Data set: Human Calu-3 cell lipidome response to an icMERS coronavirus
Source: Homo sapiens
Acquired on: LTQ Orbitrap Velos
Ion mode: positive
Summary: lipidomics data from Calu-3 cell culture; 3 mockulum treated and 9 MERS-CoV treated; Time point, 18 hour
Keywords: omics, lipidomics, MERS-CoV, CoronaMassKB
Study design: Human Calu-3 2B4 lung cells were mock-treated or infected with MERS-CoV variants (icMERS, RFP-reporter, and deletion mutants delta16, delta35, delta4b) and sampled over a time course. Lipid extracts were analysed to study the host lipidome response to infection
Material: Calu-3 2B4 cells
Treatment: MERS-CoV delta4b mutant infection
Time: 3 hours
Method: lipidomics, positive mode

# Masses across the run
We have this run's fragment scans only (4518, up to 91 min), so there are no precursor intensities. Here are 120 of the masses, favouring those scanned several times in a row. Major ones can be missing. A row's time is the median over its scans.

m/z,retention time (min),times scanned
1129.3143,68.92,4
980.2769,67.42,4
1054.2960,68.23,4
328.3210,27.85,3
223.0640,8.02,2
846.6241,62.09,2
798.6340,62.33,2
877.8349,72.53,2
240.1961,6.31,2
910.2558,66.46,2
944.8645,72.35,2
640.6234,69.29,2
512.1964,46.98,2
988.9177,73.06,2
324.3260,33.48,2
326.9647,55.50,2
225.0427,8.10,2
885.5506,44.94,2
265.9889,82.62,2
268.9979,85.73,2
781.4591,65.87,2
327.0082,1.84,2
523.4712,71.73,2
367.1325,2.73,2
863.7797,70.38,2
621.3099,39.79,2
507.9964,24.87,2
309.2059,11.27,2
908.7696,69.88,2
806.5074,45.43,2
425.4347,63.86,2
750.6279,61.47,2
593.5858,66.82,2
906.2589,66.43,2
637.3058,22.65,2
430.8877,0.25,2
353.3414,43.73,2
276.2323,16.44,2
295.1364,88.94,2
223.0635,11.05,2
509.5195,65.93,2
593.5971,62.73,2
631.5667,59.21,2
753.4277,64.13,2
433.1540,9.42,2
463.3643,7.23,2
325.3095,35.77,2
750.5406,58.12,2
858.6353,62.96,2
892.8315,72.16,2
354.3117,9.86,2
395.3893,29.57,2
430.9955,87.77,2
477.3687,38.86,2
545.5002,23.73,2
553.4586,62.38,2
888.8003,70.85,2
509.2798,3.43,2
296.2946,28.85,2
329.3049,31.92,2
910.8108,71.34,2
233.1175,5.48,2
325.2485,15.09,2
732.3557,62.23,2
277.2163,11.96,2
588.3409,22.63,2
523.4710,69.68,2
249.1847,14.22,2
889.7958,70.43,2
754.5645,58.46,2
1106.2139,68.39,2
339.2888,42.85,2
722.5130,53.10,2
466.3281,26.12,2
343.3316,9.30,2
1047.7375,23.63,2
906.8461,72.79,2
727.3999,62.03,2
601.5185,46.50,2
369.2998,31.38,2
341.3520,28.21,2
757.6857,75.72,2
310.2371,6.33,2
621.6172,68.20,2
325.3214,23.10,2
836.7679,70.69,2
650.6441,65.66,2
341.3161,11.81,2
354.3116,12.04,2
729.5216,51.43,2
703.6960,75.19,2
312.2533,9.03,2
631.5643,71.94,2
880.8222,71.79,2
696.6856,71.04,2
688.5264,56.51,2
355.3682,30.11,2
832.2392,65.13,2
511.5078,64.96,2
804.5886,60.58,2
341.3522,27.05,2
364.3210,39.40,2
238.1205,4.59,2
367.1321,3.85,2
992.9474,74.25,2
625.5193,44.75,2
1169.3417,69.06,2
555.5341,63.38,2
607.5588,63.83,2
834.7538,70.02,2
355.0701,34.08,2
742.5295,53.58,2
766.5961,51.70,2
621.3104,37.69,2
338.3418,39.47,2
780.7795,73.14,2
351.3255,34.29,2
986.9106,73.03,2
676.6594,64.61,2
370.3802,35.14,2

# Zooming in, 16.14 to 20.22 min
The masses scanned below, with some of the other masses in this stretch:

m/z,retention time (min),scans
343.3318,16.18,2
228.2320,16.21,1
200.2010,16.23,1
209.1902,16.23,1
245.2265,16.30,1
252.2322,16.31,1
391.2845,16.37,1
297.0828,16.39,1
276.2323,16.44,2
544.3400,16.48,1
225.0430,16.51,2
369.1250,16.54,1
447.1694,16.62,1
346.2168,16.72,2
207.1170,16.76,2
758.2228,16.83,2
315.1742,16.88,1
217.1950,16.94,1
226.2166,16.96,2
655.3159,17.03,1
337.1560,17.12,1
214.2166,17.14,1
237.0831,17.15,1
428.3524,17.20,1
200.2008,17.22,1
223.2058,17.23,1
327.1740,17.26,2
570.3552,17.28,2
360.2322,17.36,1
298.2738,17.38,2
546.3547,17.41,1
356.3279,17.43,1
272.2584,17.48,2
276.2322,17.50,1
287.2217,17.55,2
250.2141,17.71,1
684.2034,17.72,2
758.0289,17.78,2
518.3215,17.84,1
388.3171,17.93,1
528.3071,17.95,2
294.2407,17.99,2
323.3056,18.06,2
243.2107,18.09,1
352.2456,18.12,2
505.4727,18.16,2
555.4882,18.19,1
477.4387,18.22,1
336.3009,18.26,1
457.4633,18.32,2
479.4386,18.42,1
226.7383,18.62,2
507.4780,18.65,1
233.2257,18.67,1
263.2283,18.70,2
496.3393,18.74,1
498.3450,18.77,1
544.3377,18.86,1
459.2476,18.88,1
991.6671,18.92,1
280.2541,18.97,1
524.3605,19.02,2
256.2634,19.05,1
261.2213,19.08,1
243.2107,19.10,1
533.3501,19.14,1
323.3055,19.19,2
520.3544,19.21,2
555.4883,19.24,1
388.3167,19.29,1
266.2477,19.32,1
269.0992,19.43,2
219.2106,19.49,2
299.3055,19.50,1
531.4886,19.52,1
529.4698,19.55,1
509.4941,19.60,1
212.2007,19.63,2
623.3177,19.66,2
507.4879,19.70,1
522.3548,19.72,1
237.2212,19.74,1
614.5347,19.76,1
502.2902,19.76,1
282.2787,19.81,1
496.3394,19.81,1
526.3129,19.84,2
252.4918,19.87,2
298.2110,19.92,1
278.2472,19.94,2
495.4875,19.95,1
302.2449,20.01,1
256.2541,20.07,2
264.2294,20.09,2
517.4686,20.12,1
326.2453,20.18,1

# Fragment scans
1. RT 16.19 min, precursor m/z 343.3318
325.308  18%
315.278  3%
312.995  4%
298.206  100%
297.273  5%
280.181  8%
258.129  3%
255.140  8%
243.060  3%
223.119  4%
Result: Tentative composition C20H43N2O2+. This scan alone may not settle the call. Some main peaks are unassigned, so the spectrum may be mixed.

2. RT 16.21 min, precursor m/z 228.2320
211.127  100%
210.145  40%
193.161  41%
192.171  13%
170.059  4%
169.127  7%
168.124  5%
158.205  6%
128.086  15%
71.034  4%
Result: Tentative composition C14H30NO+. Some main peaks are unassigned, so the spectrum may be mixed.

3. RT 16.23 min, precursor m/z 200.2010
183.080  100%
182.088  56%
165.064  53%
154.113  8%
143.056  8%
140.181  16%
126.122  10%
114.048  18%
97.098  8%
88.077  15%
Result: Tentative composition C12H26NO+. This scan alone may not settle the call. Some main peaks are unassigned, so the spectrum may be mixed.

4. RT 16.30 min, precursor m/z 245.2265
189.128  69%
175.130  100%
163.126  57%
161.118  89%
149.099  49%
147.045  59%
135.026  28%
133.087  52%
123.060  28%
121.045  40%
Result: Ion formula C18H29+; adduct and structure open. This scan alone may not settle the call. Some main peaks are unassigned, so the spectrum may be mixed.

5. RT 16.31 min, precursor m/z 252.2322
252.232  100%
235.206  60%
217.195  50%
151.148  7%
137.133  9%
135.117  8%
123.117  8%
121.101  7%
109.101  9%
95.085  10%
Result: Likely formula C16H29NO ([M+H]+, ion C16H30NO+). Estimated probability 0.85.
Annotated peaks: 95.085: C7H11+ | 109.101: C8H13+ | 121.101: C9H13+ | 123.117: C9H15+ | 135.117: C10H15+ | 137.133: C10H17+ | 151.148: C11H19+ | 217.195: C16H25+ | 235.206: C16H27O+ | 252.232: C16H30NO+ (precursor)

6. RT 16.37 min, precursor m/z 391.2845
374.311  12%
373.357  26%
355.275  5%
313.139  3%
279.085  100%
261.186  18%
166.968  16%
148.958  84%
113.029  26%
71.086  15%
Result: Tentative composition C24H39O4+. Some main peaks are unassigned, so the spectrum may be mixed.

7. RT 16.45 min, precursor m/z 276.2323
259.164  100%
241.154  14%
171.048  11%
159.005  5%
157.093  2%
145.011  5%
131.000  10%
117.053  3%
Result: Ion formula C18H30NO+; adduct and structure open. This scan alone may not settle the call. Some main peaks are unassigned, so the spectrum may be mixed.

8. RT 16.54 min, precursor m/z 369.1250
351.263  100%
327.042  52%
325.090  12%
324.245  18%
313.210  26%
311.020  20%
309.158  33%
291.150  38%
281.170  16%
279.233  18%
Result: Tentative composition C21H22O4P+. This scan alone may not settle the call.

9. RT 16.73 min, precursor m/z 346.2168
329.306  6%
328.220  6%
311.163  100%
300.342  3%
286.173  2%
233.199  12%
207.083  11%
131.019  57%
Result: Tentative composition C24H28NO+. This scan alone may not settle the call. Some main peaks are unassigned, so the spectrum may be mixed.

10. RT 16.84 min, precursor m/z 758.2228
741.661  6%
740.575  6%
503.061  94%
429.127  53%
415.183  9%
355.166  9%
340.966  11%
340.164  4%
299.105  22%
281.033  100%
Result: Likely siloxane background ion. This scan alone may not settle the call. Estimated probability 0.93.

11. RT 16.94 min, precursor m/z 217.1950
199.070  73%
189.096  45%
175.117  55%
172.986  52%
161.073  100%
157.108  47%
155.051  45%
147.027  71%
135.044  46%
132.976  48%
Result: Ion formula C16H25+; adduct and structure open. This scan alone may not settle the call. Some main peaks are unassigned, so the spectrum may be mixed.

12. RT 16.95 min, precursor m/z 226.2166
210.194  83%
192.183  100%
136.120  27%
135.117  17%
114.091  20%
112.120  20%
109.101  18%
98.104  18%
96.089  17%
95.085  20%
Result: Ion formula C14H28NO+; adduct and structure open. This scan alone may not settle the call. Some main peaks are unassigned, so the spectrum may be mixed.

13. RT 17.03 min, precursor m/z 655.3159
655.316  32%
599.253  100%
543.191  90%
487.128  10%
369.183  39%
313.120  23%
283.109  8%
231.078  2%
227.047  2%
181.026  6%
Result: Precursor loses C4H8 to 599.253. Formula candidates: C40H44N2NaO5+, score 0.20.

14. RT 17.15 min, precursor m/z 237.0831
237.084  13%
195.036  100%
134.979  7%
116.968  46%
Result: Likely inorganic or metal-containing ion. Estimated probability 0.93.

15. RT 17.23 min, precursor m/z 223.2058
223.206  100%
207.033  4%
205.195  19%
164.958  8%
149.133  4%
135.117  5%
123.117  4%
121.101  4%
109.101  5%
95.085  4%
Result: Likely formula C15H26O ([M+H]+, ion C15H27O+). Estimated probability 0.81.
Annotated peaks: 95.085: C7H11+ | 109.101: C8H13+ | 121.101: C9H13+ | 123.117: C9H15+ | 135.117: C10H15+ | 149.133: C11H17+ | 205.195: C15H25+ | 223.206: C15H27O+ (precursor)

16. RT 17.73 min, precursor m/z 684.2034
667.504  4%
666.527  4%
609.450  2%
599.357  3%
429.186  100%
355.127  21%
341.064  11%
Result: Likely siloxane background ion. This scan alone may not settle the call. Estimated probability 0.93.

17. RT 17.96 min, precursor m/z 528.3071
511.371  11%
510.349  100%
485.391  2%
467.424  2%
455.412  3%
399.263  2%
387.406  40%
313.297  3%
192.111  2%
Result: Ion formula C27H47NO7P+; adduct and structure open. This scan alone may not settle the call. Some main peaks are unassigned, so the spectrum may be mixed.

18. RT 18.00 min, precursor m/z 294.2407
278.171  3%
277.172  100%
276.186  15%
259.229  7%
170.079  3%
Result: Tentative composition C16H33NNaO2+. Another ion of the same compound would help confirm this. Some main peaks are unassigned, so the spectrum may be mixed.

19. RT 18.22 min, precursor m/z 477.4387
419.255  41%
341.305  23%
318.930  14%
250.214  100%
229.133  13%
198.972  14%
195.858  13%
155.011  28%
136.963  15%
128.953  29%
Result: Tentative composition C28H58N2NaO2+. Another ion of the same compound would help confirm this.

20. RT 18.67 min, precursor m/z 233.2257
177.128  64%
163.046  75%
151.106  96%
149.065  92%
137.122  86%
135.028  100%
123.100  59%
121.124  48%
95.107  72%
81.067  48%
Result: Tentative composition C17H29+. This scan alone may not settle the call. Some main peaks are unassigned, so the spectrum may be mixed.

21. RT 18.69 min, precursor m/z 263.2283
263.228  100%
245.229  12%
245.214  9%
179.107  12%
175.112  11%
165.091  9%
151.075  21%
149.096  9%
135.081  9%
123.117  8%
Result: No confident match or formula.

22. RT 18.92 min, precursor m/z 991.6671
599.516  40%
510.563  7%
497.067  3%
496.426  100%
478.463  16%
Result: Tentative composition C48H101N2O14P2+. This scan alone may not settle the call.

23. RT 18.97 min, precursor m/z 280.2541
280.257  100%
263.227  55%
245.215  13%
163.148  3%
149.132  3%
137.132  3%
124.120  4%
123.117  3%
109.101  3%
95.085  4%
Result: Precursor loses NH3 to 263.227.

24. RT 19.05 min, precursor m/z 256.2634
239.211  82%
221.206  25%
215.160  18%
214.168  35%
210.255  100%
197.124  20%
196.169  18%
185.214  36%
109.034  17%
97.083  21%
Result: Tentative composition C16H34NO+.

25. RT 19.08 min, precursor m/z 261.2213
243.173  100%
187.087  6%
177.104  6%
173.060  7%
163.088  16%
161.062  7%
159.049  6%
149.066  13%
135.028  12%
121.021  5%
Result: Tentative composition C18H29O+. This scan alone may not settle the call. Some main peaks are unassigned, so the spectrum may be mixed.

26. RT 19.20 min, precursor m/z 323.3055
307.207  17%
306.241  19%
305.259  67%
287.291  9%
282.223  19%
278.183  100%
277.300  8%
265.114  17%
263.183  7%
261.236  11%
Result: Tentative composition C20H39N2O+. This scan alone may not settle the call. Some main peaks are unassigned, so the spectrum may be mixed.

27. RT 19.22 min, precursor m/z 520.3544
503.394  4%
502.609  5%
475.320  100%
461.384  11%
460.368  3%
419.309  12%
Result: Tentative composition C30H51NO4P+. This scan alone may not settle the call. Estimated probability 0.73.
Annotated peaks: 475.320: C28H46NO3P+•

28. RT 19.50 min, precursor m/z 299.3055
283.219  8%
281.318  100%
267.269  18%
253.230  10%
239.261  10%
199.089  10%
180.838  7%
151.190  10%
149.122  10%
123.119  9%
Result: Tentative composition C18H39N2O+. This scan alone may not settle the call.

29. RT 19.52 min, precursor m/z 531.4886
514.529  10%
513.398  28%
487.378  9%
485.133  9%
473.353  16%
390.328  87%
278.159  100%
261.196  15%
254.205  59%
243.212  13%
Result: Tentative composition C34H63N2O2+. This scan alone may not settle the call.

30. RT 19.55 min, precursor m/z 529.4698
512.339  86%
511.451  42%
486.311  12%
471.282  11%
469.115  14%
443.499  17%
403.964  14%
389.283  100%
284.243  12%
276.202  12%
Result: Tentative composition C32H62N2NaO2+. Another ion of the same compound would help confirm this. Some main peaks are unassigned, so the spectrum may be mixed.

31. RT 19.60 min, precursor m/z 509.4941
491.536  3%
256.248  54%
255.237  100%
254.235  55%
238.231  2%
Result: Tentative composition C32H63N2O2+. What was isolated is the M+2 isotope of that ion.

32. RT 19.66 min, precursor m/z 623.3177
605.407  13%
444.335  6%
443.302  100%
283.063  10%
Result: Tentatively the lipid LPI 18:0 (C27H53O12P, [M+Na]+). This scan alone may not settle the call. Estimated probability 0.69.
Annotated peaks: 443.302: C24H43O7+

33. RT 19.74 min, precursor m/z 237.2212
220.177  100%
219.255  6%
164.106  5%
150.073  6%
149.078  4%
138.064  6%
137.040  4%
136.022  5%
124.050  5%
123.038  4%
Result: Ion formula C16H29O+; adduct and structure open. This scan alone may not settle the call. Some main peaks are unassigned, so the spectrum may be mixed.

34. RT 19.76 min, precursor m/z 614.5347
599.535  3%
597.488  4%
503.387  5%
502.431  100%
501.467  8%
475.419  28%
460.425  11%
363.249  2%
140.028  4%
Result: Tentative composition C36H72NO6+. This scan alone may not settle the call. Some main peaks are unassigned, so the spectrum may be mixed.

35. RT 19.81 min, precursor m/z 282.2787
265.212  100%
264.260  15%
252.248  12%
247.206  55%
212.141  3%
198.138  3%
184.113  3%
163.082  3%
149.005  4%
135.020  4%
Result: Tentative composition C18H36NO+. Some main peaks are unassigned, so the spectrum may be mixed.

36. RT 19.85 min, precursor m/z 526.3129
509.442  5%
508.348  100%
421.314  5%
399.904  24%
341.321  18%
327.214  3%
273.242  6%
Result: Tentative composition C24H49NO9P+. This scan alone may not settle the call. Some main peaks are unassigned, so the spectrum may be mixed.

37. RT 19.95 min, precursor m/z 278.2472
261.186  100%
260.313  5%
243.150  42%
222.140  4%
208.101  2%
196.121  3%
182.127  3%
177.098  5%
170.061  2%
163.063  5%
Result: Ion formula C18H32NO+; adduct and structure open. This scan alone may not settle the call. Some main peaks are unassigned, so the spectrum may be mixed.

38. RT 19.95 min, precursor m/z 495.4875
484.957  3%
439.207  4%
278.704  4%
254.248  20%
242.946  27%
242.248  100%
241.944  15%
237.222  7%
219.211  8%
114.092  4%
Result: Formula candidates: C31H63N2O2+, score 0.35.

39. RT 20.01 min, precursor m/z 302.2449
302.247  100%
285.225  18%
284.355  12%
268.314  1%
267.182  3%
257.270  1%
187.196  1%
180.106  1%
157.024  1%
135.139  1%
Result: Ion formula C18H33NNaO+; adduct and structure open. Another ion of the same compound would help confirm this.

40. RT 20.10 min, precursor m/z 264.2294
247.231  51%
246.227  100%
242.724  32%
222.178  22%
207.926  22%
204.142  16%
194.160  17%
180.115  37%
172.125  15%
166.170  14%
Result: Tentative composition C15H31NNaO+. Another ion of the same compound would help confirm this.

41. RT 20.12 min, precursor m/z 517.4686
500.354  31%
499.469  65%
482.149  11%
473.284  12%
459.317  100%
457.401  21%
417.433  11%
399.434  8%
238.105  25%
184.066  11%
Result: Tentative composition C31H62N2NaO2+. Another ion of the same compound would help confirm this. Some main peaks are unassigned, so the spectrum may be mixed.

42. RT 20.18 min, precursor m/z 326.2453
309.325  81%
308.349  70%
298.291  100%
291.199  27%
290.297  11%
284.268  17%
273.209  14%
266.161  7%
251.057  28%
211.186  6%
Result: Ion formula C20H33NNaO+; adduct and structure open. Another ion of the same compound would help confirm this.

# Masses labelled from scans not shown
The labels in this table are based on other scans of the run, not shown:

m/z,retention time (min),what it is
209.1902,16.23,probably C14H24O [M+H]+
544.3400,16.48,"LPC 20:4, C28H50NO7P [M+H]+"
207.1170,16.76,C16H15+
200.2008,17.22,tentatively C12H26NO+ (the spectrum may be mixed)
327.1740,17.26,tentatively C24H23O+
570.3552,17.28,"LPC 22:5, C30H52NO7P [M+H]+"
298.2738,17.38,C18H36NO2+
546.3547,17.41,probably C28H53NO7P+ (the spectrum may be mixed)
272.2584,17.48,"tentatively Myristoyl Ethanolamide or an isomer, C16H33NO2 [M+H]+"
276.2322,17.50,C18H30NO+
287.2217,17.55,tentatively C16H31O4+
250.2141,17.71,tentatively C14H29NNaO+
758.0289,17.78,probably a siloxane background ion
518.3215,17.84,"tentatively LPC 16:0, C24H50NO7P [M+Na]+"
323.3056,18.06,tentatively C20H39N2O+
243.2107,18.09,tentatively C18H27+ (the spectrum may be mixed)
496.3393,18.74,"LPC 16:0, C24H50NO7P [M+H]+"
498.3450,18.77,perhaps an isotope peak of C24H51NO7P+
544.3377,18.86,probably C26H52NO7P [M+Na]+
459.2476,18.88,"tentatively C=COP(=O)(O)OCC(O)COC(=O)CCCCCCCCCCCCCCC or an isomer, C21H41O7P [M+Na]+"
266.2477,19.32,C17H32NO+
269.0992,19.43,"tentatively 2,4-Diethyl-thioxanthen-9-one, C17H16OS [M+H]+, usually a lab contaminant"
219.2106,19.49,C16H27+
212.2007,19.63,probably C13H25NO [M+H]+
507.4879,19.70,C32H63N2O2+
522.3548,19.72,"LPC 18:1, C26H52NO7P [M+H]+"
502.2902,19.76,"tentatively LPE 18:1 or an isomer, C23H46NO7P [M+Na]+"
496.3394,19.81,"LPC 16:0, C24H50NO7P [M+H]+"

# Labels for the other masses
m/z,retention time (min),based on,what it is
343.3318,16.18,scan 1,tentatively C20H43N2O2+ (the spectrum may be mixed)
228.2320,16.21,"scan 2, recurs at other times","tentatively C14H30NO+ (the spectrum may be mixed) (perhaps background, or a peak's tail)"
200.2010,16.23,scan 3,tentatively C12H26NO+ (the spectrum may be mixed)
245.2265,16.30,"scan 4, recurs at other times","probably C18H29+ (the spectrum may be mixed) (perhaps background, or a peak's tail)"
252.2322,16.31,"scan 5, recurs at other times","probably C16H29NO [M+H]+ (perhaps background, or a peak's tail)"
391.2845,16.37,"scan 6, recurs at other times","tentatively C24H39O4+ (the spectrum may be mixed) (perhaps background, or a peak's tail)"
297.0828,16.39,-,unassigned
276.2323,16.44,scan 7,probably C18H30NO+ (the spectrum may be mixed)
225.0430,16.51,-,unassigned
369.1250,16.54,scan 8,tentatively C21H22O4P+
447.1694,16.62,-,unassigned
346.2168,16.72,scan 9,tentatively C24H28NO+ (the spectrum may be mixed)
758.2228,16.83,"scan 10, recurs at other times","probably a siloxane background ion (perhaps background, or a peak's tail)"
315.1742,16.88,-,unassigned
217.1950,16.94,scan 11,probably C16H25+ (the spectrum may be mixed)
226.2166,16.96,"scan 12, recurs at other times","probably C14H28NO+ (the spectrum may be mixed) (perhaps background, or a peak's tail)"
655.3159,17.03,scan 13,unassigned
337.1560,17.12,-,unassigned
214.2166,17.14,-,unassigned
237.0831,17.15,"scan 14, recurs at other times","probably an inorganic or metal-containing ion (perhaps background, or a peak's tail)"
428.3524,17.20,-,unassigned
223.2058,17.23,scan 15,probably C15H26O [M+H]+
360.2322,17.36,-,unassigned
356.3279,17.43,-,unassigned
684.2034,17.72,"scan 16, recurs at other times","probably a siloxane background ion (perhaps background, or a peak's tail)"
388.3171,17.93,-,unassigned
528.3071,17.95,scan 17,probably C27H47NO7P+ (the spectrum may be mixed)
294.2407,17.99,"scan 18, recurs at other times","tentatively C16H33NNaO2+ (the spectrum may be mixed) (perhaps background, or a peak's tail)"
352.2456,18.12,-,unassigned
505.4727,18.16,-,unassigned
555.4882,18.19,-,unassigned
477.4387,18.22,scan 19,tentatively C28H58N2NaO2+
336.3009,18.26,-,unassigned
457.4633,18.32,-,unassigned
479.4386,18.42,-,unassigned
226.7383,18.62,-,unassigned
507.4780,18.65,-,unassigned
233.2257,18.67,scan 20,tentatively C17H29+ (the spectrum may be mixed)
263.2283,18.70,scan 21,unassigned
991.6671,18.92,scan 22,tentatively C48H101N2O14P2+
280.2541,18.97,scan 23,unassigned
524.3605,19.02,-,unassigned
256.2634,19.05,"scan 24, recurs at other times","tentatively C16H34NO+ (perhaps background, or a peak's tail)"
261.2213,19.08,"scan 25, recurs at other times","tentatively C18H29O+ (the spectrum may be mixed) (perhaps background, or a peak's tail)"
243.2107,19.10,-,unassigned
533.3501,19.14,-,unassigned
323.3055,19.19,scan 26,tentatively C20H39N2O+ (the spectrum may be mixed)
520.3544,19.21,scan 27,tentatively C30H51NO4P+
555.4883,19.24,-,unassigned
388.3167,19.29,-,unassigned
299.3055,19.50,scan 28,tentatively C18H39N2O+
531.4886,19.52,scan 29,tentatively C34H63N2O2+
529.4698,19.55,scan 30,tentatively C32H62N2NaO2+ (the spectrum may be mixed)
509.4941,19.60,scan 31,perhaps an isotope peak of C32H63N2O2+
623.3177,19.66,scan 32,"tentatively LPI 18:0, C27H53O12P [M+Na]+"
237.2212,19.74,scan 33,probably C16H29O+ (the spectrum may be mixed)
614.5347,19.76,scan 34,tentatively C36H72NO6+ (the spectrum may be mixed)
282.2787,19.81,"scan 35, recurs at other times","tentatively C18H36NO+ (the spectrum may be mixed) (perhaps background, or a peak's tail)"
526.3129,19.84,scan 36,tentatively C24H49NO9P+ (the spectrum may be mixed)
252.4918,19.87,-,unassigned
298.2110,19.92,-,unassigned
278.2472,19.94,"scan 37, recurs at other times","probably C18H32NO+ (the spectrum may be mixed) (perhaps background, or a peak's tail)"
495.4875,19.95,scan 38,unassigned
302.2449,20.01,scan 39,probably C18H33NNaO+
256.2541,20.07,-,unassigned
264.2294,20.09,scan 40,tentatively C15H31NNaO+
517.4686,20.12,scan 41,tentatively C31H62N2NaO2+ (the spectrum may be mixed)
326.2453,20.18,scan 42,probably C20H33NNaO+